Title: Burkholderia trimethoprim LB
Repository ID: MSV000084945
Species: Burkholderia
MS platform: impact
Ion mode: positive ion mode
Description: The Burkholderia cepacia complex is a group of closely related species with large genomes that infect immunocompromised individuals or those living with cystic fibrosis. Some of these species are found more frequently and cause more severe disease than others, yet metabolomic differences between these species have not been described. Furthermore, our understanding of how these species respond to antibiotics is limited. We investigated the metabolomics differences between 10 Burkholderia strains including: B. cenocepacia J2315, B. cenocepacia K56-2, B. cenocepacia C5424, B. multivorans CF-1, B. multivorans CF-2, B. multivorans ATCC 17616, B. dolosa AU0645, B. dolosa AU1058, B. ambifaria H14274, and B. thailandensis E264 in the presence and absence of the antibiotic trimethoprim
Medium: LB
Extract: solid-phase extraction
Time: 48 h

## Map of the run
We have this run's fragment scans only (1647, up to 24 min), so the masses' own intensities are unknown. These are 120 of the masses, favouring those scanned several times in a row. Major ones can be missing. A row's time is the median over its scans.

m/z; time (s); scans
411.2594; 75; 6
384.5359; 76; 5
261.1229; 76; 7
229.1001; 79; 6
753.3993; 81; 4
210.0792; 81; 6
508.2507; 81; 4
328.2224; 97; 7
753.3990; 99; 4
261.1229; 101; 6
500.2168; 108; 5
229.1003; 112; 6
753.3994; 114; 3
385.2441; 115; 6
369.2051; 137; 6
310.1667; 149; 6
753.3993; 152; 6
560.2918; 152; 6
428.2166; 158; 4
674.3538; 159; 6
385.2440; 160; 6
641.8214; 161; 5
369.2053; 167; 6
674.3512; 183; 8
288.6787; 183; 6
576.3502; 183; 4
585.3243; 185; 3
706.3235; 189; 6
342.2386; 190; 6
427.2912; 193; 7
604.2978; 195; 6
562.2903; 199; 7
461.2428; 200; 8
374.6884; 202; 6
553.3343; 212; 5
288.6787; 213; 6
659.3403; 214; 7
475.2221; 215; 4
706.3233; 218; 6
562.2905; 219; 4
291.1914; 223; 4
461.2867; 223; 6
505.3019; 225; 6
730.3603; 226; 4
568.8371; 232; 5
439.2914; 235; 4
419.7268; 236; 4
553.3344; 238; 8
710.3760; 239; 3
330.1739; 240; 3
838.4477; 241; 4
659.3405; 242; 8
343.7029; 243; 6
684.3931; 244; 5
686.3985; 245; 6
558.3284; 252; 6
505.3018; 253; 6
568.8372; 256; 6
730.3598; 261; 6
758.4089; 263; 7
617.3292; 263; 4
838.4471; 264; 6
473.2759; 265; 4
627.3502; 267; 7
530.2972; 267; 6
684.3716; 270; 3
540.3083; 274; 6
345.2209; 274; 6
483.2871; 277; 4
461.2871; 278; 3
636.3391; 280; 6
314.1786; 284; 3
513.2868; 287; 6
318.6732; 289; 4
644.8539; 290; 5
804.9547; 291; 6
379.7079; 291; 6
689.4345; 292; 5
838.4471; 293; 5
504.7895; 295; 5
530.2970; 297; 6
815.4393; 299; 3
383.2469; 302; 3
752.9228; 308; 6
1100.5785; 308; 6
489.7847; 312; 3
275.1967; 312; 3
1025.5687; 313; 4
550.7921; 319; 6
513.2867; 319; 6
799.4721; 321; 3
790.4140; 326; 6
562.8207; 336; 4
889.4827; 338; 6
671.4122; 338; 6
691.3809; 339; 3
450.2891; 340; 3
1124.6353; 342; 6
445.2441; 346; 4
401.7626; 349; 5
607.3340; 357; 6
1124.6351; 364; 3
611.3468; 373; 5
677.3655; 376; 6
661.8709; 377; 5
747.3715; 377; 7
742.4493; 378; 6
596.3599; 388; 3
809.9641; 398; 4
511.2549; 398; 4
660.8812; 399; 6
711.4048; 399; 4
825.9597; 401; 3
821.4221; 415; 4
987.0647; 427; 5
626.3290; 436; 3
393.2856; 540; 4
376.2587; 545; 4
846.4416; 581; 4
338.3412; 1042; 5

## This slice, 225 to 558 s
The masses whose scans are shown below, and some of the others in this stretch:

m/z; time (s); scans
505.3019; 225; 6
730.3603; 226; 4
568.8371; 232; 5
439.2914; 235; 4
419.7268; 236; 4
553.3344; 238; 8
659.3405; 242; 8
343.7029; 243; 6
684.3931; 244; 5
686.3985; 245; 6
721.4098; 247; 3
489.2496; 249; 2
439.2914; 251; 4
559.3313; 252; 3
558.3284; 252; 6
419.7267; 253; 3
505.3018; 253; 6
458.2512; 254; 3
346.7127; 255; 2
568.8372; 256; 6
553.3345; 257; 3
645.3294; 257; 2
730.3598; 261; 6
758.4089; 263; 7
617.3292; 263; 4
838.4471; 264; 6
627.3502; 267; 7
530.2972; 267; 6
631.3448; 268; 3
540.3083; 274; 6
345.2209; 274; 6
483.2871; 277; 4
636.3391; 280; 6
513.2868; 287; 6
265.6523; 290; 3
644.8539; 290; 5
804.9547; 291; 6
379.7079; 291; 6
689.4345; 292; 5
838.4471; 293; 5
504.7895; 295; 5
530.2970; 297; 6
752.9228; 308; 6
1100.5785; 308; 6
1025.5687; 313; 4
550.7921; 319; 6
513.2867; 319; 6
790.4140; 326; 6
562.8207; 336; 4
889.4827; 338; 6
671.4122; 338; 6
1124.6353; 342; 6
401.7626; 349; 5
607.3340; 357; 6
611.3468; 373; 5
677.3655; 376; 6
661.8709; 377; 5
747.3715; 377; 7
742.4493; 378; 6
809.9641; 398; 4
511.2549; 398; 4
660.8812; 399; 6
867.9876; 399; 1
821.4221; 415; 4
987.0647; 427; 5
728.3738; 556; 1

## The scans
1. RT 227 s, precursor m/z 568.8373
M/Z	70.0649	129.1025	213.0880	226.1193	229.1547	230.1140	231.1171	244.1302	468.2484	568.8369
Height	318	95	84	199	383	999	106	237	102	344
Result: By mass alone: 129.1025 C6H13N2O+, 70.0649 C4H8N+.

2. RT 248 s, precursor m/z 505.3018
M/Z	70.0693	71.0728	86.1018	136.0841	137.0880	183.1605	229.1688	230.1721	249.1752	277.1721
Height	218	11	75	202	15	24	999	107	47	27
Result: Ion formula probably C26H41N4O6+. A better scan would help confirm this. (p = 0.87).
Peak formulas, by exact mass: 229.1688: C15H21N2+

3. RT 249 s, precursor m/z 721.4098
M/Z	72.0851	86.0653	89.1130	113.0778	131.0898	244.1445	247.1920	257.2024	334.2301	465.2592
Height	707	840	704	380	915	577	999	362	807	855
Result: Unknown.

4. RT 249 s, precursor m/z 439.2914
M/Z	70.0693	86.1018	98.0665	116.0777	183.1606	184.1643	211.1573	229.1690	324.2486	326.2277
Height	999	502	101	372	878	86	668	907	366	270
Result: C22H39N4O5+; most likely C22H38N4O5 as [M+H]+. No structure assigned. (p = 0.93). Likely class: Polypeptides. A better scan would help confirm this.
Peak formulas, by exact mass: 229.1690: C15H21N2+; 324.2486: C14H34N3O5+
Candidates for C22H38N4O5 [M+H]+, with the chance of each: CC(C)CC(N)C(=O)N1CCCC1C(=O)N1CCCC1C(=O)NC(CC(C)C)C(=O)O, p=4%; CCC(C)C(NC(=O)C1CCCN1C(=O)C1CCCN1C(=O)C(N)CC(C)C)C(=O)O (in silico), p=4%; CCC(C)C(N)C(=O)N1CCCC1C(=O)N1CCCC1C(=O)NC(C(=O)O)C(C)CC (in silico), p=3%; something else, p=89%

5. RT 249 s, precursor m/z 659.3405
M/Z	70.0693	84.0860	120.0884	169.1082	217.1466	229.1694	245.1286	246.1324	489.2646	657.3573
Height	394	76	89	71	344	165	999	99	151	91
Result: Tentatively CC(NC(=O)C(N)C(C)C)C(=O)N1CCCC1C(=O)NC(Cc1ccccc1)C(=O)N1CCCC1C(=O)NC(CCC(=O)O)C(=O)O or a related isomer (C32H46N6O9, [M+H]+). (p = 0.65). Likely class: Carboxylic acids and derivatives. A better scan would help confirm this.
Peak formulas, by exact mass: 169.1082: C7H13N4O+; 217.1466: C14H19NO+•; 229.1694: C15H21N2+; 245.1286: C14H17N2O2+

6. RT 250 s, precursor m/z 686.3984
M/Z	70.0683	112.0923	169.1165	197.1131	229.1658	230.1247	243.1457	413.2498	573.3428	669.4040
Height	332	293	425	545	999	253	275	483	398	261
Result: C33H52N9O7+; most likely C33H51N9O7 as [M+H]+. No structure assigned. A better scan would help confirm this. (p = 0.83).
Peak formulas, by exact mass: 197.1131: C6H17N2O5+; 229.1658: C10H21N4O2+; 230.1247: C8H16N5O3+; 243.1457: C10H19N4O3+; 413.2498: C18H33N6O5+; 573.3428: C32H43N7O3+•
Candidates for C33H51N9O7 [M+H]+, with the chance of each: CCC(C)C(NC(=O)C1CCCN1C(=O)C(Cc1ccccc1)NC(=O)C1CCCN1C(=O)CNC(=O)C(N)CCCNC(=N)N)C(=O)O, p=38%; something else, p=62%

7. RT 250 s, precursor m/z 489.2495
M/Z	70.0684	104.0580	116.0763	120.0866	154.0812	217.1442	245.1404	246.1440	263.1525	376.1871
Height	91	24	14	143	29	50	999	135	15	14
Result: The ion is C28H33N4O4+. A better scan would help confirm this. (p = 0.94).
Peak formulas, by exact mass: 217.1442: C12H17N4+

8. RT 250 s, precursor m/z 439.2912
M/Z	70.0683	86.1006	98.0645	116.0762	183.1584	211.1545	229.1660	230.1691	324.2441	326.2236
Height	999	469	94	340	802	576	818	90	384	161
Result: The ion is C22H39N4O5+. A better scan would help confirm this.

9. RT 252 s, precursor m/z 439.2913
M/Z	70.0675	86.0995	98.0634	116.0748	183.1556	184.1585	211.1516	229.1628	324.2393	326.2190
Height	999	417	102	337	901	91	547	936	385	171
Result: The ion is C22H39N4O5+. A better scan would help confirm this. Some main peaks are unassigned, so the spectrum may be mixed.

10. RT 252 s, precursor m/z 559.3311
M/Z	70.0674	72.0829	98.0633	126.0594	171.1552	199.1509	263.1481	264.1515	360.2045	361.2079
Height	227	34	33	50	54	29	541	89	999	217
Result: Tentatively CC(C)C(N)C(=O)NC(C(=O)N1CCCC1C(=O)N1CCCC1C(=O)NC(Cc1ccccc1)C(=O)O)C(C)C or a related isomer (C29H43N5O6, [M+H]+). The selected precursor is its M+1 isotope peak. (p = 0.61)

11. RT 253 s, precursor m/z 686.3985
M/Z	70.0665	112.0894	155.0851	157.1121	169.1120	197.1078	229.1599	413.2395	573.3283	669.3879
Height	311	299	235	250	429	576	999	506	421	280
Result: Ion formula probably C33H52N9O7+. A better scan would help confirm this.

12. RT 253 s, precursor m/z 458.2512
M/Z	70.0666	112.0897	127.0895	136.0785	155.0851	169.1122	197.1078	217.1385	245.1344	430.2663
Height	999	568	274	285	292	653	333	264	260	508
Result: Ion formula probably C22H32N7O4+. A better scan would help confirm this.

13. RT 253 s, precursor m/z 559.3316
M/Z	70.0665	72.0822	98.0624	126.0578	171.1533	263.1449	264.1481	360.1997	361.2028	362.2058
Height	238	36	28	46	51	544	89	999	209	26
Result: Tentatively CC(C)C(N)C(=O)NC(C(=O)N1CCCC1C(=O)N1CCCC1C(=O)NC(Cc1ccccc1)C(=O)O)C(C)C or a related isomer (C29H43N5O6, [M+H]+). (p = 0.66) Likely class: Polypeptides. The selected precursor is its M+1 isotope peak.

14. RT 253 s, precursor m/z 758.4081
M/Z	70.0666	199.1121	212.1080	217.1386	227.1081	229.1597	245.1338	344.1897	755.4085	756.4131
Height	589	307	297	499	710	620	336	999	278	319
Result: Ion formula probably C35H57N7NaO10+. This ion alone may not settle the call.

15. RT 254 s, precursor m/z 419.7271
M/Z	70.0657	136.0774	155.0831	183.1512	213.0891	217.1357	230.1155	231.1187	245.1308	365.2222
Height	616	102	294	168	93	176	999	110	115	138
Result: By mass alone: 70.0657 C4H8N+.

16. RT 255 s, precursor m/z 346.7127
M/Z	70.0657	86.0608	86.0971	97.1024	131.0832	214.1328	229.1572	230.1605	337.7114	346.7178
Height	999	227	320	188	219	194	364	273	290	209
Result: By mass alone: 70.0657 C4H8N+.

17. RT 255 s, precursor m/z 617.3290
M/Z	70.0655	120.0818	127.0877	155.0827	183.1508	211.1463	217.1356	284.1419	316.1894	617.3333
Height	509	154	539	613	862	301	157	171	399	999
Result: By mass alone: 70.0655 C4H8N+.

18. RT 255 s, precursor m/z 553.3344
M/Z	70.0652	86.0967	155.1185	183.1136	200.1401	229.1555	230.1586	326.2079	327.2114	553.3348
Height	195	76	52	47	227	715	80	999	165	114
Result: Tentatively CCC(C)C(NC(=O)C(N)CC(N)=O)C(=O)N1CCCC1C(=O)N1CCCC1C(=O)NC(CC(C)C)C(=O)O or a related isomer (C26H44N6O7, [M+H]+). (p = 0.53). Likely class: Polypeptides.
Peak formulas, by exact mass: 70.0652: C4H8N+; 86.0967: C5H12N+; 155.1185: C8H15N2O+; 553.3348: precursor

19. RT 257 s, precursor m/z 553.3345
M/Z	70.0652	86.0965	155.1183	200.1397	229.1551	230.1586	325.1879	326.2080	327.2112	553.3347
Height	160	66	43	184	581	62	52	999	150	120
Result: Tentatively CCC(C)C(NC(=O)C(N)CC(N)=O)C(=O)N1CCCC1C(=O)N1CCCC1C(=O)NC(CC(C)C)C(=O)O or a related isomer (C26H44N6O7, [M+H]+). (p = 0.53). Likely class: Polypeptides.
Peak formulas, by exact mass: 70.0652: C4H8N+; 86.0965: C5H12N+; 155.1183: C8H15N2O+; 200.1397: C9H18N3O2+; 229.1551: C11H21N2O3+; 553.3347: precursor

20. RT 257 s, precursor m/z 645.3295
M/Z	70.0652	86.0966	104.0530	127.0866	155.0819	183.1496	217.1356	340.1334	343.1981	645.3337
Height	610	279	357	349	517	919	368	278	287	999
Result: By mass alone: 127.0866 C6H11N2O+, 86.0966 C5H12N+, 70.0652 C4H8N+.

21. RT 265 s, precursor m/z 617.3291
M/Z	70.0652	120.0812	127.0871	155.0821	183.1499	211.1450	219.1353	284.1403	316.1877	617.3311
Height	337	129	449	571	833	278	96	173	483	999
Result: C30H45N6O8+; most likely C30H44N6O8 as [M+H]+. No structure assigned. (p = 0.99). Likely class: Polypeptides.
Peak formulas, by exact mass: 70.0652: C4H8N+; 120.0812: C8H10N+; 127.0871: C6H11N2O+; 155.0821: C7H11N2O2+; 219.1353: C10H15N6+; 617.3311: precursor
Candidates for C30H44N6O8 [M+H]+, with the chance of each: CC(C)CC(NC(=O)C1CCCN1C(=O)C(Cc1ccccc1)NC(=O)C1CCCN1C(=O)CN)C(=O)NC(CO)C(=O)O (in silico), p=8%; CCC(C)C(NC(=O)C1CCCN1C(=O)C(Cc1ccccc1)NC(=O)C1CCCN1C(=O)CN)C(=O)NC(CO)C(=O)O (in silico), p=8%; something else, p=84%

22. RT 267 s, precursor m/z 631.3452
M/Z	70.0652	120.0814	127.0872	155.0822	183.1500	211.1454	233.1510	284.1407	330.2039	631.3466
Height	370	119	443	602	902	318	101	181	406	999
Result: By mass alone: 70.0652 C4H8N+.

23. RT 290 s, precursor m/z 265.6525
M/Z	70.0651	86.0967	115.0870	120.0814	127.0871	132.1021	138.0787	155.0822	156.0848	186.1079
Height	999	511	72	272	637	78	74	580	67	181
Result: Unknown.

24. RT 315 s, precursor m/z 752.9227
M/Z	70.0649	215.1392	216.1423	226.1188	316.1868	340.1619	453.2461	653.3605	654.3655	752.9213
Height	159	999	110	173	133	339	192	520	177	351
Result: By mass alone: 70.0649 C4H8N+.

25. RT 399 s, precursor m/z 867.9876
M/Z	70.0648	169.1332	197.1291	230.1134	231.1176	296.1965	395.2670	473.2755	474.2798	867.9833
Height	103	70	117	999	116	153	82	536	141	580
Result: By mass alone: 169.1332 C9H17N2O+, 70.0648 C4H8N+.

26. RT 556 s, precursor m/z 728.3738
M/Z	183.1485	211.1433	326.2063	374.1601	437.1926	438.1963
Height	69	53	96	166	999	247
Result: Formula candidates: C38H54N3O11+ 0.12.

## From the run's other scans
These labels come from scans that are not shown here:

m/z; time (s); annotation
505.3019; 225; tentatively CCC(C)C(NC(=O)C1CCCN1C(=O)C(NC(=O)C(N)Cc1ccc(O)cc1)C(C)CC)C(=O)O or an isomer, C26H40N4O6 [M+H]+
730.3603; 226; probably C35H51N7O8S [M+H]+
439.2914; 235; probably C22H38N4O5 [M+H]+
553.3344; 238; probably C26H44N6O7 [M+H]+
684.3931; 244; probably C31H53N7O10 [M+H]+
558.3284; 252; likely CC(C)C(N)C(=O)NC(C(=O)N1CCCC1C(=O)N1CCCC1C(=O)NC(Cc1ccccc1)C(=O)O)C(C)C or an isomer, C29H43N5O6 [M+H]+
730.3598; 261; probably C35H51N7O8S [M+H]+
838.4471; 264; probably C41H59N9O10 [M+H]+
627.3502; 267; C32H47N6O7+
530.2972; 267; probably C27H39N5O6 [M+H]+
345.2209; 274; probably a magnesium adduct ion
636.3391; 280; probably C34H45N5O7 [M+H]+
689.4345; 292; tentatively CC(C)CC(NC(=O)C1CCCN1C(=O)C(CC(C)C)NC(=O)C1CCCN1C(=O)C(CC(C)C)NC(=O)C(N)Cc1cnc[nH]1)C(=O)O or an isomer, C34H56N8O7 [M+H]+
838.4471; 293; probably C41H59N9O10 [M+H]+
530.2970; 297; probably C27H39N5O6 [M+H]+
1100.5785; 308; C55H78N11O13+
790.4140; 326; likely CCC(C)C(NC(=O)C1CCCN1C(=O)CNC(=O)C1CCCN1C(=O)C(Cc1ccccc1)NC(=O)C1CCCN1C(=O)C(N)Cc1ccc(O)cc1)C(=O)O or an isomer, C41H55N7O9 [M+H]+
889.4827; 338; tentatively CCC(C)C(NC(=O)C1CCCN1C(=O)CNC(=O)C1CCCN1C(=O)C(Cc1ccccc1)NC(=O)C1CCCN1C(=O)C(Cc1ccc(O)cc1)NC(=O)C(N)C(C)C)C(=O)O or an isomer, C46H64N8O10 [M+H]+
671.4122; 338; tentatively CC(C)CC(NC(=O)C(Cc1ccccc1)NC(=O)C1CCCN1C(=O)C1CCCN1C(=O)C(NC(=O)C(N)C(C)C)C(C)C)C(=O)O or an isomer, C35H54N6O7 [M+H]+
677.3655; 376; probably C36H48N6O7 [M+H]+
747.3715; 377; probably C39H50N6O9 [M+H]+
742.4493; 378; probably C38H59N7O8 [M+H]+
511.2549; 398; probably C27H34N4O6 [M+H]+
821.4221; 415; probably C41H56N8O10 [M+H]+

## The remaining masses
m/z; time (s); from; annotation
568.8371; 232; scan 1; unlabelled
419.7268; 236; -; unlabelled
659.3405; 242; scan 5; tentatively CC(NC(=O)C(N)C(C)C)C(=O)N1CCCC1C(=O)NC(Cc1ccccc1)C(=O)N1CCCC1C(=O)NC(CCC(=O)O)C(=O)O or an isomer, C32H46N6O9 [M+H]+
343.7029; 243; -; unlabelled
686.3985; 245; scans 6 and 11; probably C33H51N9O7 [M+H]+
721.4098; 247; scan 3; unlabelled
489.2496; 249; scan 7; probably C28H33N4O4+
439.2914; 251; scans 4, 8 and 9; probably C22H38N4O5 [M+H]+
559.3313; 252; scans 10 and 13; perhaps an isotope peak of C29H44N5O6+
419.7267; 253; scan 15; unlabelled
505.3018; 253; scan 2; tentatively C26H41N4O6+
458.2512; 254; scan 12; tentatively C22H32N7O4+
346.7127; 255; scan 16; unlabelled
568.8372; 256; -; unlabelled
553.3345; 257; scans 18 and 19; tentatively CCC(C)C(NC(=O)C(N)CC(N)=O)C(=O)N1CCCC1C(=O)N1CCCC1C(=O)NC(CC(C)C)C(=O)O or an isomer, C26H44N6O7 [M+H]+
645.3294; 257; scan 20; unlabelled
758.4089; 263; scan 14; tentatively C35H57N7NaO10+
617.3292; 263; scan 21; probably C30H44N6O8 [M+H]+
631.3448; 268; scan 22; unlabelled
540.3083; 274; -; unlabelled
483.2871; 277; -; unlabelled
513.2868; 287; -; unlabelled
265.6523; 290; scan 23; unlabelled
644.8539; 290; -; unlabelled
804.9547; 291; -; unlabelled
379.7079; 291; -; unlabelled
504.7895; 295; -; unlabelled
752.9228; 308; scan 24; unlabelled
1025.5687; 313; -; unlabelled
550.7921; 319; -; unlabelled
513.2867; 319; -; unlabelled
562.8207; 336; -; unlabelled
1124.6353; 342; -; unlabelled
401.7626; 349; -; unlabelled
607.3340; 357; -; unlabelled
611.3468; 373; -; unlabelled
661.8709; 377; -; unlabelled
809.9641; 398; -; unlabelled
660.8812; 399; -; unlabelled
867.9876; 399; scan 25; unlabelled
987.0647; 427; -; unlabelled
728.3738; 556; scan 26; unlabelled